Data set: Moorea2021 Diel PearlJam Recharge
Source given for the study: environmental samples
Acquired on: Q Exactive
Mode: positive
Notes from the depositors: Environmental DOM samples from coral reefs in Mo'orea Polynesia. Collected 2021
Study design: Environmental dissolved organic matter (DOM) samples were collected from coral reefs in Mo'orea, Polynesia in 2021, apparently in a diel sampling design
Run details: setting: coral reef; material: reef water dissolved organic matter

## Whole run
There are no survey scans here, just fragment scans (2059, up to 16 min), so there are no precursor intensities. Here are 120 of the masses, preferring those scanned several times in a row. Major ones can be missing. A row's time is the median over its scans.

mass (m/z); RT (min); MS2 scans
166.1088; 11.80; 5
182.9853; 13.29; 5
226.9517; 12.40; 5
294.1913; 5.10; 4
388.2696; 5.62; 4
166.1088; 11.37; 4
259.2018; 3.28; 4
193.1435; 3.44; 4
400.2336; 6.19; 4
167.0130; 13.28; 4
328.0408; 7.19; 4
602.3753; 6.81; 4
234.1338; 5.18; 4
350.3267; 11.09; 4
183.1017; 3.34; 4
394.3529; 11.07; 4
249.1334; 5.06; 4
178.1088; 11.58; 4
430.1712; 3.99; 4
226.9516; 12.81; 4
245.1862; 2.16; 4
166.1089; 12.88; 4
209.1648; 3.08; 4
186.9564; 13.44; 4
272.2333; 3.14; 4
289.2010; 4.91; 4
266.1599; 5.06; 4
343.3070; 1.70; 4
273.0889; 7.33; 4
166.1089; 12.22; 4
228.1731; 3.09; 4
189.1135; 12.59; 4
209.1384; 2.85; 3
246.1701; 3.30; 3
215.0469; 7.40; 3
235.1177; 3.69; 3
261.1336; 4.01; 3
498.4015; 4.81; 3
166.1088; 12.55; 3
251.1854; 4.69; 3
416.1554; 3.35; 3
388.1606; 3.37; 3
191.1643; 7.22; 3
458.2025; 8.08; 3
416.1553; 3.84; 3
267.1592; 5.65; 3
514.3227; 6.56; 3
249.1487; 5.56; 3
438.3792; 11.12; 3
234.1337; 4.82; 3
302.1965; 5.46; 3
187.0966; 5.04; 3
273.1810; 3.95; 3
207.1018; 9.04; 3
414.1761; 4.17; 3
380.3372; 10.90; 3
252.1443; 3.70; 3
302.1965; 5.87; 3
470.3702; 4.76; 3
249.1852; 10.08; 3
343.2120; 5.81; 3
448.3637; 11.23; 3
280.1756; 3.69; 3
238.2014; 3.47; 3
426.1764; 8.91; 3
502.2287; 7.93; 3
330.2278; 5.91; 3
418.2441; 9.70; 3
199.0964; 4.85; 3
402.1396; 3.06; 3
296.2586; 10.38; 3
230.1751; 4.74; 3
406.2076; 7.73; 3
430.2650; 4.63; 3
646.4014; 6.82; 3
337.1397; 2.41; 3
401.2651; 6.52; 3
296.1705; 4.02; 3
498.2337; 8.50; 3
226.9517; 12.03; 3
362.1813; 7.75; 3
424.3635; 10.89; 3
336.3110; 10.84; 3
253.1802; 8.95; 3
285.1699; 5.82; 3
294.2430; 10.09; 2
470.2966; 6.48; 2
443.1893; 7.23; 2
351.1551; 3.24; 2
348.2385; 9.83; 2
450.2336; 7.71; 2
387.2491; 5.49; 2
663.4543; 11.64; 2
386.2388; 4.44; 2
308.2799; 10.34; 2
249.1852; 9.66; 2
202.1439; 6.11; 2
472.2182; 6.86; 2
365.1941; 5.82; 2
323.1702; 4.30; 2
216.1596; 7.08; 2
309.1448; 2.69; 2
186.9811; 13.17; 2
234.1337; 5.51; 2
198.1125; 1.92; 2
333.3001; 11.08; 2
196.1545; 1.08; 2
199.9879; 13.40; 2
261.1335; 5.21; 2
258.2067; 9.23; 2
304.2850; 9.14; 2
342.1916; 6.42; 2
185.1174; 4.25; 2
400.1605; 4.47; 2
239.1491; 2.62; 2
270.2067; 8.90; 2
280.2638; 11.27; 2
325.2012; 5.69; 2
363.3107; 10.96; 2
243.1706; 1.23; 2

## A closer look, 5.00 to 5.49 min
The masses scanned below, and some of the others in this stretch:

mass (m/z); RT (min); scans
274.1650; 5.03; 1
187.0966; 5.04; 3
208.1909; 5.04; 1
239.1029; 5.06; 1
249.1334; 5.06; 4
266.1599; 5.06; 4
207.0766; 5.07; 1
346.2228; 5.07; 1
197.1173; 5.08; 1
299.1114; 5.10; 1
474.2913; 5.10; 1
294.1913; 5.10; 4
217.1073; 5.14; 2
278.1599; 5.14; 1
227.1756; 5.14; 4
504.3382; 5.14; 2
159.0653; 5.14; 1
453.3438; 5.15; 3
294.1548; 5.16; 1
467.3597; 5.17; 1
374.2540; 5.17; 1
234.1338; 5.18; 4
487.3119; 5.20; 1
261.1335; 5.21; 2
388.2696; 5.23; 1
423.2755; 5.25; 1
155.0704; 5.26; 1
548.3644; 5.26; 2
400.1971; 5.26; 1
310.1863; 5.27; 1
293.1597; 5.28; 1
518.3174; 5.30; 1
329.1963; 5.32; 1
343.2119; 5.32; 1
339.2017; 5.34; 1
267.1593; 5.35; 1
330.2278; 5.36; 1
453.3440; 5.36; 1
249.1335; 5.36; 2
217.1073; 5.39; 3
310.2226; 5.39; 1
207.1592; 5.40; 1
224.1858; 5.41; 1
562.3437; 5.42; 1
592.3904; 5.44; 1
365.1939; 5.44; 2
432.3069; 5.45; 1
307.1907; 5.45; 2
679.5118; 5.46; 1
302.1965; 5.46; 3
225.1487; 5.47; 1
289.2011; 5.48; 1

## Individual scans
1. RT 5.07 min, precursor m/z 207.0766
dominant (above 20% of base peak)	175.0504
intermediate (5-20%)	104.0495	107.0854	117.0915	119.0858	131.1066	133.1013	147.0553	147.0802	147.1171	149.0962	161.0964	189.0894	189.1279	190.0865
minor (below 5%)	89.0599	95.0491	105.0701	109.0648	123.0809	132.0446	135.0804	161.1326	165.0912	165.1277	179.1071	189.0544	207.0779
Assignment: Ion formula C10H11N2O3+; adduct and structure open. May be an in-source fragment.
Fragment ions:
  207.0779: precursor
  175.0504: C9H7N2O2+
  147.0553: C8H7N2O+
  119.0858: C9H11+
  107.0854: C8H11+
  105.0701: C8H9+
  104.0495: C7H6N+

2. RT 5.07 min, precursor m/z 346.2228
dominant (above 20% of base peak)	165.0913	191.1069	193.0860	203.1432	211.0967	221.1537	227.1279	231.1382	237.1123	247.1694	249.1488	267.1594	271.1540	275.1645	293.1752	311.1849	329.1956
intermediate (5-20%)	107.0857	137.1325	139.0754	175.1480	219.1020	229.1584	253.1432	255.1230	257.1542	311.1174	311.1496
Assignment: Likely formula C17H28O6 ([M+NH4]+, ion C17H32NO6+).
Fragment ions:
  329.1956: C17H29O6+
  311.1849: C17H27O5+
  293.1752: C17H25O4+
  275.1645: C17H23O3+
  271.1540: C14H23O5+
  267.1594: C15H23O4+
  257.1542: C17H21O2+
  253.1432: C14H21O4+
  249.1488: C15H21O3+
  247.1694: C16H23O2+
  231.1382: C15H19O2+
  229.1584: C16H21O+
  227.1279: C12H19O4+
  221.1537: C14H21O2+
  203.1432: C14H19O+
  175.1480: C13H19+
  165.0913: C10H13O2+
  139.0754: C8H11O2+
  137.1325: C10H17+
  107.0857: C8H11+

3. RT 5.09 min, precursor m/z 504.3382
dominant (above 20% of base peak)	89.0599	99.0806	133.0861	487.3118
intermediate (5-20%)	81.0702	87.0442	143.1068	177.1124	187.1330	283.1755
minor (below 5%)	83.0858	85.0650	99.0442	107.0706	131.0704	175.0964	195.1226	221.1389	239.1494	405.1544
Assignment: Likely formula C22H46O11 ([M+NH4]+, ion C22H50NO11+).
Fragment ions:
  487.3118: C22H47O11+
  283.1755: C12H27O7+
  187.1330: C10H19O3+
  177.1124: C8H17O4+
  143.1068: C8H15O2+
  133.0861: C6H13O3+
  131.0704: C6H11O3+
  107.0706: C4H11O3+
  99.0806: C6H11O+
  89.0599: C4H9O2+
  87.0442: C4H7O2+
  81.0702: C6H9+

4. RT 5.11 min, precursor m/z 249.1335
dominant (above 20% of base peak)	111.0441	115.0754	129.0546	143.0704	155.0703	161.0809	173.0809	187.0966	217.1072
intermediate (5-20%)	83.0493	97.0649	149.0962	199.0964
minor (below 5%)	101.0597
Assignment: Ion formula C11H21O6+; adduct and structure open.
Fragment ions:
  217.1072: C10H17O5+
  199.0964: C10H15O4+
  187.0966: C9H15O4+
  173.0809: C8H13O4+
  161.0809: C7H13O4+
  155.0703: C8H11O3+
  149.0962: C10H13O+
  143.0704: C7H11O3+
  129.0546: C6H9O3+
  115.0754: C6H11O2+
  111.0441: C6H7O2+
  97.0649: C6H9O+
  83.0493: C5H7O+

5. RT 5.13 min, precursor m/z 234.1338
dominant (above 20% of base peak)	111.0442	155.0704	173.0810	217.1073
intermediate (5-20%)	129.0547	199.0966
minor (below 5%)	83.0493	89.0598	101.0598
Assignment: Ion formula C10H20NO5+; adduct and structure open.
Fragment ions:
  217.1073: C10H17O5+
  199.0966: C10H15O4+
  173.0810: C8H13O4+
  155.0704: C8H11O3+
  129.0547: C6H9O3+
  111.0442: C6H7O2+

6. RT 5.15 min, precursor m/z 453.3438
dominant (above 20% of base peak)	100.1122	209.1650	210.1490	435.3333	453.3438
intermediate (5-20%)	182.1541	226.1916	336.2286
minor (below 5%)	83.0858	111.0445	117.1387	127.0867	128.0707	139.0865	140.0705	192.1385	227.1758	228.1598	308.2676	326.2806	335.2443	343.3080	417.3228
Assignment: Ion formula C24H45N4O4+; adduct and structure open.
Fragment ions:
  453.3438: precursor
  435.3333: C24H43N4O3+
  417.3228: C24H41N4O2+
  336.2286: C18H30N3O3+
  326.2806: C18H36N3O2+
  228.1598: C12H22NO3+
  227.1758: C12H23N2O2+
  226.1916: C12H24N3O+
  210.1490: C12H20NO2+
  209.1650: C12H21N2O+
  182.1541: C11H20NO+
  139.0865: C7H11N2O+
  128.0707: C6H10NO2+
  127.0867: C6H11N2O+
  111.0445: C6H7O2+
  100.1122: C6H14N+
  83.0858: C6H11+

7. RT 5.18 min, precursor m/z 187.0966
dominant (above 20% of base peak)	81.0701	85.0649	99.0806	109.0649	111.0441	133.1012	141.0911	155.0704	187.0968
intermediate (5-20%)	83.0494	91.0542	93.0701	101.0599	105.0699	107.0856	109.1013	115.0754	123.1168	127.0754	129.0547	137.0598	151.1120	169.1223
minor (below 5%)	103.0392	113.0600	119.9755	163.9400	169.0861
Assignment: Ion formula C9H15O4+; adduct and structure open.
Fragment ions:
  187.0968: precursor
  169.0861: C9H13O3+
  155.0704: C8H11O3+
  141.0911: C8H13O2+
  137.0598: C8H9O2+
  129.0547: C6H9O3+
  127.0754: C7H11O2+
  115.0754: C6H11O2+
  113.0600: C6H9O2+
  111.0441: C6H7O2+
  109.1013: C8H13+
  109.0649: C7H9O+
  107.0856: C8H11+
  105.0699: C8H9+
  103.0392: C4H7O3+
  101.0599: C5H9O2+
  99.0806: C6H11O+
  93.0701: C7H9+
  91.0542: C7H7+
  85.0649: C5H9O+
  83.0494: C5H7O+
  81.0701: C6H9+

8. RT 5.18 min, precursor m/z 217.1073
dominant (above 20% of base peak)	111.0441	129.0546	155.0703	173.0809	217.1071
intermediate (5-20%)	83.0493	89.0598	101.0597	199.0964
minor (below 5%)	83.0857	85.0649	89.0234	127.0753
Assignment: Ion formula C10H17O5+; adduct and structure open. May be an in-source fragment.
Fragment ions:
  217.1071: precursor
  199.0964: C10H15O4+
  173.0809: C8H13O4+
  155.0703: C8H11O3+
  129.0546: C6H9O3+
  127.0753: C7H11O2+
  111.0441: C6H7O2+
  101.0597: C5H9O2+
  89.0598: C4H9O2+
  83.0493: C5H7O+

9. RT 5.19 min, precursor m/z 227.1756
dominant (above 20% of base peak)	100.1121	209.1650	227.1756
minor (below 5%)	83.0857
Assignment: Ion formula C12H23N2O2+; adduct and structure open.
Fragment ions:
  227.1756: precursor
  209.1650: C12H21N2O+
  100.1121: C6H14N+

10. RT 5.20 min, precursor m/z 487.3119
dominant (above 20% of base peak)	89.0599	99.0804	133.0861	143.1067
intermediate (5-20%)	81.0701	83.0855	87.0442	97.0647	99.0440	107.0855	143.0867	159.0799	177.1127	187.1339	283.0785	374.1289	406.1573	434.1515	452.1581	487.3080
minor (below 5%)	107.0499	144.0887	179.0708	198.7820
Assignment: Comes out with scan 3, and together they fit one molecule, C22H46O11, as [M+NH4]+ there and [M+H]+ here. That would make the ion C22H47O11+.
Fragment ions:
  487.3080: precursor
  187.1339: C10H19O3+
  179.0708: C10H11O3+
  177.1127: C8H17O4+
  159.0799: C11H11O+
  143.1067: C8H15O2+
  133.0861: C6H13O3+
  107.0855: C8H11+
  107.0499: C7H7O+
  99.0804: C6H11O+
  99.0440: C5H7O2+
  97.0647: C6H9O+
  89.0599: C4H9O2+
  87.0442: C4H7O2+
  83.0855: C6H11+
  81.0701: C6H9+

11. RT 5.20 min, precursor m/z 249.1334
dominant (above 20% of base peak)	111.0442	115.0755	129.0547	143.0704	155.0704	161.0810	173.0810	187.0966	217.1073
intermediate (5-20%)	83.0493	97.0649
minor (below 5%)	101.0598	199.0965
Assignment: Likely formula C11H20O6 ([M+H]+, ion C11H21O6+).
Chance of each structure for C11H20O6 [M+H]+:
  0.13 6-O-[2-(2-hydroxyethoxy)ethyl] 1-O-methyl hexanedioate, COC(=O)CCCCC(=O)OCCOCCO (in silico)
  0.04 O=C(O)CCCCCC(=O)OCCOCCO (in silico)
  0.83 not listed
Fragment ions:
  217.1073: C10H17O5+
  199.0965: C10H15O4+
  187.0966: C9H15O4+
  173.0810: C8H13O4+
  161.0810: C7H13O4+
  155.0704: C8H11O3+
  143.0704: C7H11O3+
  129.0547: C6H9O3+
  115.0755: C6H11O2+
  111.0442: C6H7O2+
  101.0598: C5H9O2+
  97.0649: C6H9O+
  83.0493: C5H7O+

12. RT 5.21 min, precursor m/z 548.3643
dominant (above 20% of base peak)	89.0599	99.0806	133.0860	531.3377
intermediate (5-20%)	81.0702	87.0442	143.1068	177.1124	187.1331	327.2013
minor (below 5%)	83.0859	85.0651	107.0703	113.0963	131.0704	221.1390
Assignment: Likely formula C24H50O12 ([M+NH4]+, ion C24H54NO12+).
Fragment ions:
  531.3377: C24H51O12+
  327.2013: C14H31O8+
  187.1331: C10H19O3+
  177.1124: C8H17O4+
  143.1068: C8H15O2+
  133.0860: C6H13O3+
  107.0703: C4H11O3+
  99.0806: C6H11O+
  89.0599: C4H9O2+
  87.0442: C4H7O2+
  81.0702: C6H9+

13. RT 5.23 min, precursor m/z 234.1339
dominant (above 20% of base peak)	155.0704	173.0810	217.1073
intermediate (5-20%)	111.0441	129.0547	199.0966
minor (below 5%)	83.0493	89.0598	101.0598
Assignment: Ion formula C10H20NO5+; adduct and structure open.
Fragment ions:
  217.1073: C10H17O5+
  199.0966: C10H15O4+
  173.0810: C8H13O4+
  155.0704: C8H11O3+
  129.0547: C6H9O3+
  111.0441: C6H7O2+

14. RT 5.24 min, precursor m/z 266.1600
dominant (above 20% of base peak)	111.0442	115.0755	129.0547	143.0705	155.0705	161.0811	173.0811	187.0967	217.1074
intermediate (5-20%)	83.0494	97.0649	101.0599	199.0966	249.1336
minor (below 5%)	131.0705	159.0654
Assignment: Appears at about the same time as scan 11, and together they fit one molecule, C11H20O6, as [M+H]+ there and [M+NH4]+ here. So this ion is probably C11H24NO6+.
Chance of each structure for C11H20O6 [M+NH4]+:
  0.15 6-O-[2-(2-hydroxyethoxy)ethyl] 1-O-methyl hexanedioate, COC(=O)CCCCC(=O)OCCOCCO (in silico)
  0.03 O=C(O)CCCCCC(=O)OCCOCCO (in silico)
  0.82 not listed
Fragment ions:
  249.1336: C11H21O6+
  217.1074: C10H17O5+
  199.0966: C10H15O4+
  187.0967: C9H15O4+
  173.0811: C8H13O4+
  161.0811: C7H13O4+
  155.0705: C8H11O3+
  143.0705: C7H11O3+
  129.0547: C6H9O3+
  115.0755: C6H11O2+
  111.0442: C6H7O2+
  101.0599: C5H9O2+
  97.0649: C6H9O+
  83.0494: C5H7O+

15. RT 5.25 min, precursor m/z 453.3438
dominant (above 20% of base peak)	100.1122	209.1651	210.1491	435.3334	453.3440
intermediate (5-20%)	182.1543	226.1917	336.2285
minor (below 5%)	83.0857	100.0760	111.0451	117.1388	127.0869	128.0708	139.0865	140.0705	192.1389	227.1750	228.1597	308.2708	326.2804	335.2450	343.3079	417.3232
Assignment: Ion formula C24H45N4O4+; adduct and structure open.
Fragment ions:
  453.3440: precursor
  435.3334: C24H43N4O3+
  417.3232: C24H41N4O2+
  336.2285: C18H30N3O3+
  335.2450: C18H31N4O2+
  326.2804: C18H36N3O2+
  228.1597: C12H22NO3+
  226.1917: C12H24N3O+
  210.1491: C12H20NO2+
  209.1651: C12H21N2O+
  182.1543: C11H20NO+
  139.0865: C7H11N2O+
  128.0708: C6H10NO2+
  127.0869: C6H11N2O+
  111.0451: C6H7O2+
  100.1122: C6H14N+
  83.0857: C6H11+

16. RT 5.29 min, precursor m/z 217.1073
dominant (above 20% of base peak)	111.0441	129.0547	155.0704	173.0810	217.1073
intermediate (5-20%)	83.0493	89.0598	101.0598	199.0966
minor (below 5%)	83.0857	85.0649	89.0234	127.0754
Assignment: Ion formula C10H17O5+; adduct and structure open. May be an in-source fragment.
Fragment ions:
  217.1073: precursor
  199.0966: C10H15O4+
  173.0810: C8H13O4+
  155.0704: C8H11O3+
  129.0547: C6H9O3+
  127.0754: C7H11O2+
  111.0441: C6H7O2+
  101.0598: C5H9O2+
  89.0598: C4H9O2+
  83.0493: C5H7O+

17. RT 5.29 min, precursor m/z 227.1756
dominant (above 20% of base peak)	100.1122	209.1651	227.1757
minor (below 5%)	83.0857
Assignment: Ion formula C12H23N2O2+; adduct and structure open.
Fragment ions:
  227.1757: precursor
  209.1651: C12H21N2O+
  100.1122: C6H14N+
  83.0857: C6H11+

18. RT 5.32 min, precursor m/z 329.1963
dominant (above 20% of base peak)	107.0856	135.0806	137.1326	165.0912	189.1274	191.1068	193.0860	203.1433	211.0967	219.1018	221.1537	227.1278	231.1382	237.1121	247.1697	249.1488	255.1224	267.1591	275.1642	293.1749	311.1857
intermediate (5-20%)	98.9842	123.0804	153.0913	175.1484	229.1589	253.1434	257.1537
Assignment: Likely formula C17H28O6 ([M+H]+, ion C17H29O6+).
Fragment ions:
  311.1857: C17H27O5+
  293.1749: C17H25O4+
  275.1642: C17H23O3+
  267.1591: C15H23O4+
  257.1537: C17H21O2+
  255.1224: C13H19O5+
  253.1434: C14H21O4+
  249.1488: C15H21O3+
  247.1697: C16H23O2+
  231.1382: C15H19O2+
  229.1589: C16H21O+
  227.1278: C12H19O4+
  221.1537: C14H21O2+
  211.0967: C11H15O4+
  203.1433: C14H19O+
  175.1484: C13H19+
  165.0912: C10H13O2+
  153.0913: C9H13O2+
  137.1326: C10H17+
  135.0806: C9H11O+
  123.0804: C8H11O+
  107.0856: C8H11+

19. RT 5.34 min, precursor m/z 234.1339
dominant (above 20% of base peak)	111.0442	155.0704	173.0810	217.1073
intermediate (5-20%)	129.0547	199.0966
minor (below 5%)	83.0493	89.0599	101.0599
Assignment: Ion formula C10H20NO5+; adduct and structure open.
Fragment ions:
  217.1073: C10H17O5+
  199.0966: C10H15O4+
  173.0810: C8H13O4+
  155.0704: C8H11O3+
  129.0547: C6H9O3+
  111.0442: C6H7O2+

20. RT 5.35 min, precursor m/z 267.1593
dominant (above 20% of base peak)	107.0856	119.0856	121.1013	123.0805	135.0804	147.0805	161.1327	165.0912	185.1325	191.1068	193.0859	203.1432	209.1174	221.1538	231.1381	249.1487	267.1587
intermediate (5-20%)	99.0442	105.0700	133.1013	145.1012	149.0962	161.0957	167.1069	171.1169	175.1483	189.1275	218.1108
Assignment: Ion formula C15H23O4+; adduct and structure open.
Fragment ions:
  267.1587: precursor
  249.1487: C15H21O3+
  231.1381: C15H19O2+
  221.1538: C14H21O2+
  209.1174: C12H17O3+
  203.1432: C14H19O+
  193.0859: C11H13O3+
  191.1068: C12H15O2+
  189.1275: C13H17O+
  185.1325: C14H17+
  175.1483: C13H19+
  171.1169: C13H15+
  167.1069: C10H15O2+
  165.0912: C10H13O2+
  161.1327: C12H17+
  161.0957: C11H13O+
  149.0962: C10H13O+
  147.0805: C10H11O+
  145.1012: C11H13+
  135.0804: C9H11O+
  133.1013: C10H13+
  123.0805: C8H11O+
  121.1013: C9H13+
  119.0856: C9H11+
  107.0856: C8H11+
  105.0700: C8H9+
  99.0442: C5H7O2+

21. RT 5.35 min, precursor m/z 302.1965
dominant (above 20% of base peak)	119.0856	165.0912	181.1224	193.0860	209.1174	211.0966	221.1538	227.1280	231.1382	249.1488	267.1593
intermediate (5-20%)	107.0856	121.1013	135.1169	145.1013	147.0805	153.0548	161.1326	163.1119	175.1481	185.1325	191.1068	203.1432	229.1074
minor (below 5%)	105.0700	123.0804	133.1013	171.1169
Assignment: Likely formula C15H24O5 ([M+NH4]+, ion C15H28NO5+).
Fragment ions:
  267.1593: C15H23O4+
  249.1488: C15H21O3+
  231.1382: C15H19O2+
  229.1074: C11H17O5+
  227.1280: C12H19O4+
  221.1538: C14H21O2+
  209.1174: C12H17O3+
  203.1432: C14H19O+
  191.1068: C12H15O2+
  185.1325: C14H17+
  181.1224: C11H17O2+
  175.1481: C13H19+
  171.1169: C13H15+
  165.0912: C10H13O2+
  163.1119: C11H15O+
  161.1326: C12H17+
  153.0548: C8H9O3+
  147.0805: C10H11O+
  145.1013: C11H13+
  135.1169: C10H15+
  133.1013: C10H13+
  123.0804: C8H11O+
  121.1013: C9H13+
  119.0856: C9H11+
  107.0856: C8H11+
  105.0700: C8H9+

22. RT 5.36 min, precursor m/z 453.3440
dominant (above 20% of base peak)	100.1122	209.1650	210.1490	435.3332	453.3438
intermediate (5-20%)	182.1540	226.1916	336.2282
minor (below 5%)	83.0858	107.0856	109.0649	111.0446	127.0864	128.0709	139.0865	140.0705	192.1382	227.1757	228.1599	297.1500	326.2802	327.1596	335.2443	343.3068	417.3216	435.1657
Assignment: Ion formula C24H45N4O4+; adduct and structure open.
Fragment ions:
  453.3438: precursor
  435.3332: C24H43N4O3+
  417.3216: C24H41N4O2+
  336.2282: C18H30N3O3+
  326.2802: C18H36N3O2+
  228.1599: C12H22NO3+
  227.1757: C12H23N2O2+
  226.1916: C12H24N3O+
  210.1490: C12H20NO2+
  209.1650: C12H21N2O+
  182.1540: C11H20NO+
  140.0705: C7H10NO2+
  139.0865: C7H11N2O+
  128.0709: C6H10NO2+
  111.0446: C6H7O2+
  100.1122: C6H14N+
  83.0858: C6H11+

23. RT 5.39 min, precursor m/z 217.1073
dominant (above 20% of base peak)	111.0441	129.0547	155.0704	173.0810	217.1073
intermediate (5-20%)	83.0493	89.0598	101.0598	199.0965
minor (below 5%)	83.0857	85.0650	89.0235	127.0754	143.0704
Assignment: Ion formula C10H17O5+; adduct and structure open. May be an in-source fragment.
Fragment ions:
  217.1073: precursor
  199.0965: C10H15O4+
  173.0810: C8H13O4+
  155.0704: C8H11O3+
  129.0547: C6H9O3+
  127.0754: C7H11O2+
  111.0441: C6H7O2+
  101.0598: C5H9O2+
  89.0598: C4H9O2+
  83.0493: C5H7O+

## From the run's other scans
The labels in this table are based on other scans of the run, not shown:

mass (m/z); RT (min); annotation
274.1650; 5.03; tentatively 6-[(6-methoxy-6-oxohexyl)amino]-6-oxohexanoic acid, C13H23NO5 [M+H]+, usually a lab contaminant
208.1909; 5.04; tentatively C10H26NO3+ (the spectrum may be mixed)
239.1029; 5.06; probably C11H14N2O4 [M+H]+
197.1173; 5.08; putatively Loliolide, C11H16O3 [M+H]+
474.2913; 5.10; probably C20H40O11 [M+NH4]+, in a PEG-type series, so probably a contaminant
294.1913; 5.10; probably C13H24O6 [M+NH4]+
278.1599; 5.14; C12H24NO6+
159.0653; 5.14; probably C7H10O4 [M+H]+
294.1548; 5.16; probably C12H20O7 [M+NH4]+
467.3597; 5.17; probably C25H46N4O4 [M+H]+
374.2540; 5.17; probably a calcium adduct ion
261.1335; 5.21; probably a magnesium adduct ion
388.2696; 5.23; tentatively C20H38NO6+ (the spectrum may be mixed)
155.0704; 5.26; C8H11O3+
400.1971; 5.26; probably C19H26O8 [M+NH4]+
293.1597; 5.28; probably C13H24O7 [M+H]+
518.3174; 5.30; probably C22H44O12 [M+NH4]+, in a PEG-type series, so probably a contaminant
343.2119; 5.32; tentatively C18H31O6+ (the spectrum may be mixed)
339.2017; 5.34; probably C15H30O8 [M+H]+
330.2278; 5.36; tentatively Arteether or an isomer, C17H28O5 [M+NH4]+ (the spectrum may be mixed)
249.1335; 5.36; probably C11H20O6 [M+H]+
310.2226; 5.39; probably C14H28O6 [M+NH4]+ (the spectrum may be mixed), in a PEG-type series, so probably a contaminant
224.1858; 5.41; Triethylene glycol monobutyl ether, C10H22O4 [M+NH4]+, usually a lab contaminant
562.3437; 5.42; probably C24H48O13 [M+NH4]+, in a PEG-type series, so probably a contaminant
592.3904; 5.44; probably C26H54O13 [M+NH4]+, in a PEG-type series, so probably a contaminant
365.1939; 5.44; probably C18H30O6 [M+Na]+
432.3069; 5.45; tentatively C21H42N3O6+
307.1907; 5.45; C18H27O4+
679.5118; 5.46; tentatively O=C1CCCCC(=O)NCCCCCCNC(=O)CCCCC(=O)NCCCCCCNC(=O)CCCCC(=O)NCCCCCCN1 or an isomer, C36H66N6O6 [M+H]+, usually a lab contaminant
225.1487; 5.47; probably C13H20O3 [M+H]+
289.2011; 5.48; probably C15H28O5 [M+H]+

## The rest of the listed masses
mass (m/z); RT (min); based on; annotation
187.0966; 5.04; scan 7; C9H15O4+
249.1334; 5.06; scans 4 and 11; probably C11H20O6 [M+H]+
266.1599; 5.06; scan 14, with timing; probably [M+NH4]+ of the molecule that gives 249.1334 (C11H20O6)
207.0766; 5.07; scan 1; C10H11N2O3+
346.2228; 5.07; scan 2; probably C17H28O6 [M+NH4]+
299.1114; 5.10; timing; probably [M+Na]+ of the molecule that gives 294.1548 (C12H20O7)
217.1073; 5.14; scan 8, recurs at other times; C10H17O5+ (perhaps background, or a peak's tail)
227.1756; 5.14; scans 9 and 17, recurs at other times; C12H23N2O2+ (perhaps background, or a peak's tail)
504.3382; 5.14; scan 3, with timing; probably [M+NH4]+ of the molecule that gives 487.3119 (C22H46O11), in a PEG-type series, so probably a contaminant
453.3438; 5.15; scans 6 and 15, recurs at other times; C24H45N4O4+ (perhaps background, or a peak's tail)
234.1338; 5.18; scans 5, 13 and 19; C10H20NO5+
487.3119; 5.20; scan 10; probably C22H46O11 [M+H]+, in a PEG-type series, so probably a contaminant
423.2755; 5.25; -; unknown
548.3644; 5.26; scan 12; probably C24H50O12 [M+NH4]+, in a PEG-type series, so probably a contaminant
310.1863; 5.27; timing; probably [M+NH4]+ of the molecule that gives 293.1597 (C13H24O7)
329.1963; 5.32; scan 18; probably C17H28O6 [M+H]+
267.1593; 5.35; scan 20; C15H23O4+
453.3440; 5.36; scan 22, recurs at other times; C24H45N4O4+ (perhaps background, or a peak's tail)
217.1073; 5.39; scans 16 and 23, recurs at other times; C10H17O5+ (perhaps background, or a peak's tail)
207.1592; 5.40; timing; probably [M+H]+ of the molecule that gives 224.1858 (Triethylene glycol monobutyl ether), usually a lab contaminant
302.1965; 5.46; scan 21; probably C15H24O5 [M+NH4]+

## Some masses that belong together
- At 5.06 min, 2 masses probably come from one molecule, C11H20O6: 249.1334 [M+H]+ and 266.1599 [M+NH4]+.
- At 5.16 min, 2 masses probably come from one molecule, C12H20O7: 294.1548 [M+NH4]+ and 299.1114 [M+Na]+.
- At 5.20 min, 2 masses probably come from one molecule, C22H46O11, in a PEG-type series, so probably a contaminant: 487.3119 [M+H]+ and 504.3382 [M+NH4]+.
- At 5.28 min, 2 masses probably come from one molecule, C13H24O7: 293.1597 [M+H]+ and 310.1863 [M+NH4]+.
- At 5.41 min, 2 masses probably come from one molecule, Triethylene glycol monobutyl ether (C10H22O4), usually a lab contaminant: 224.1858 [M+NH4]+ and 207.1592 [M+H]+.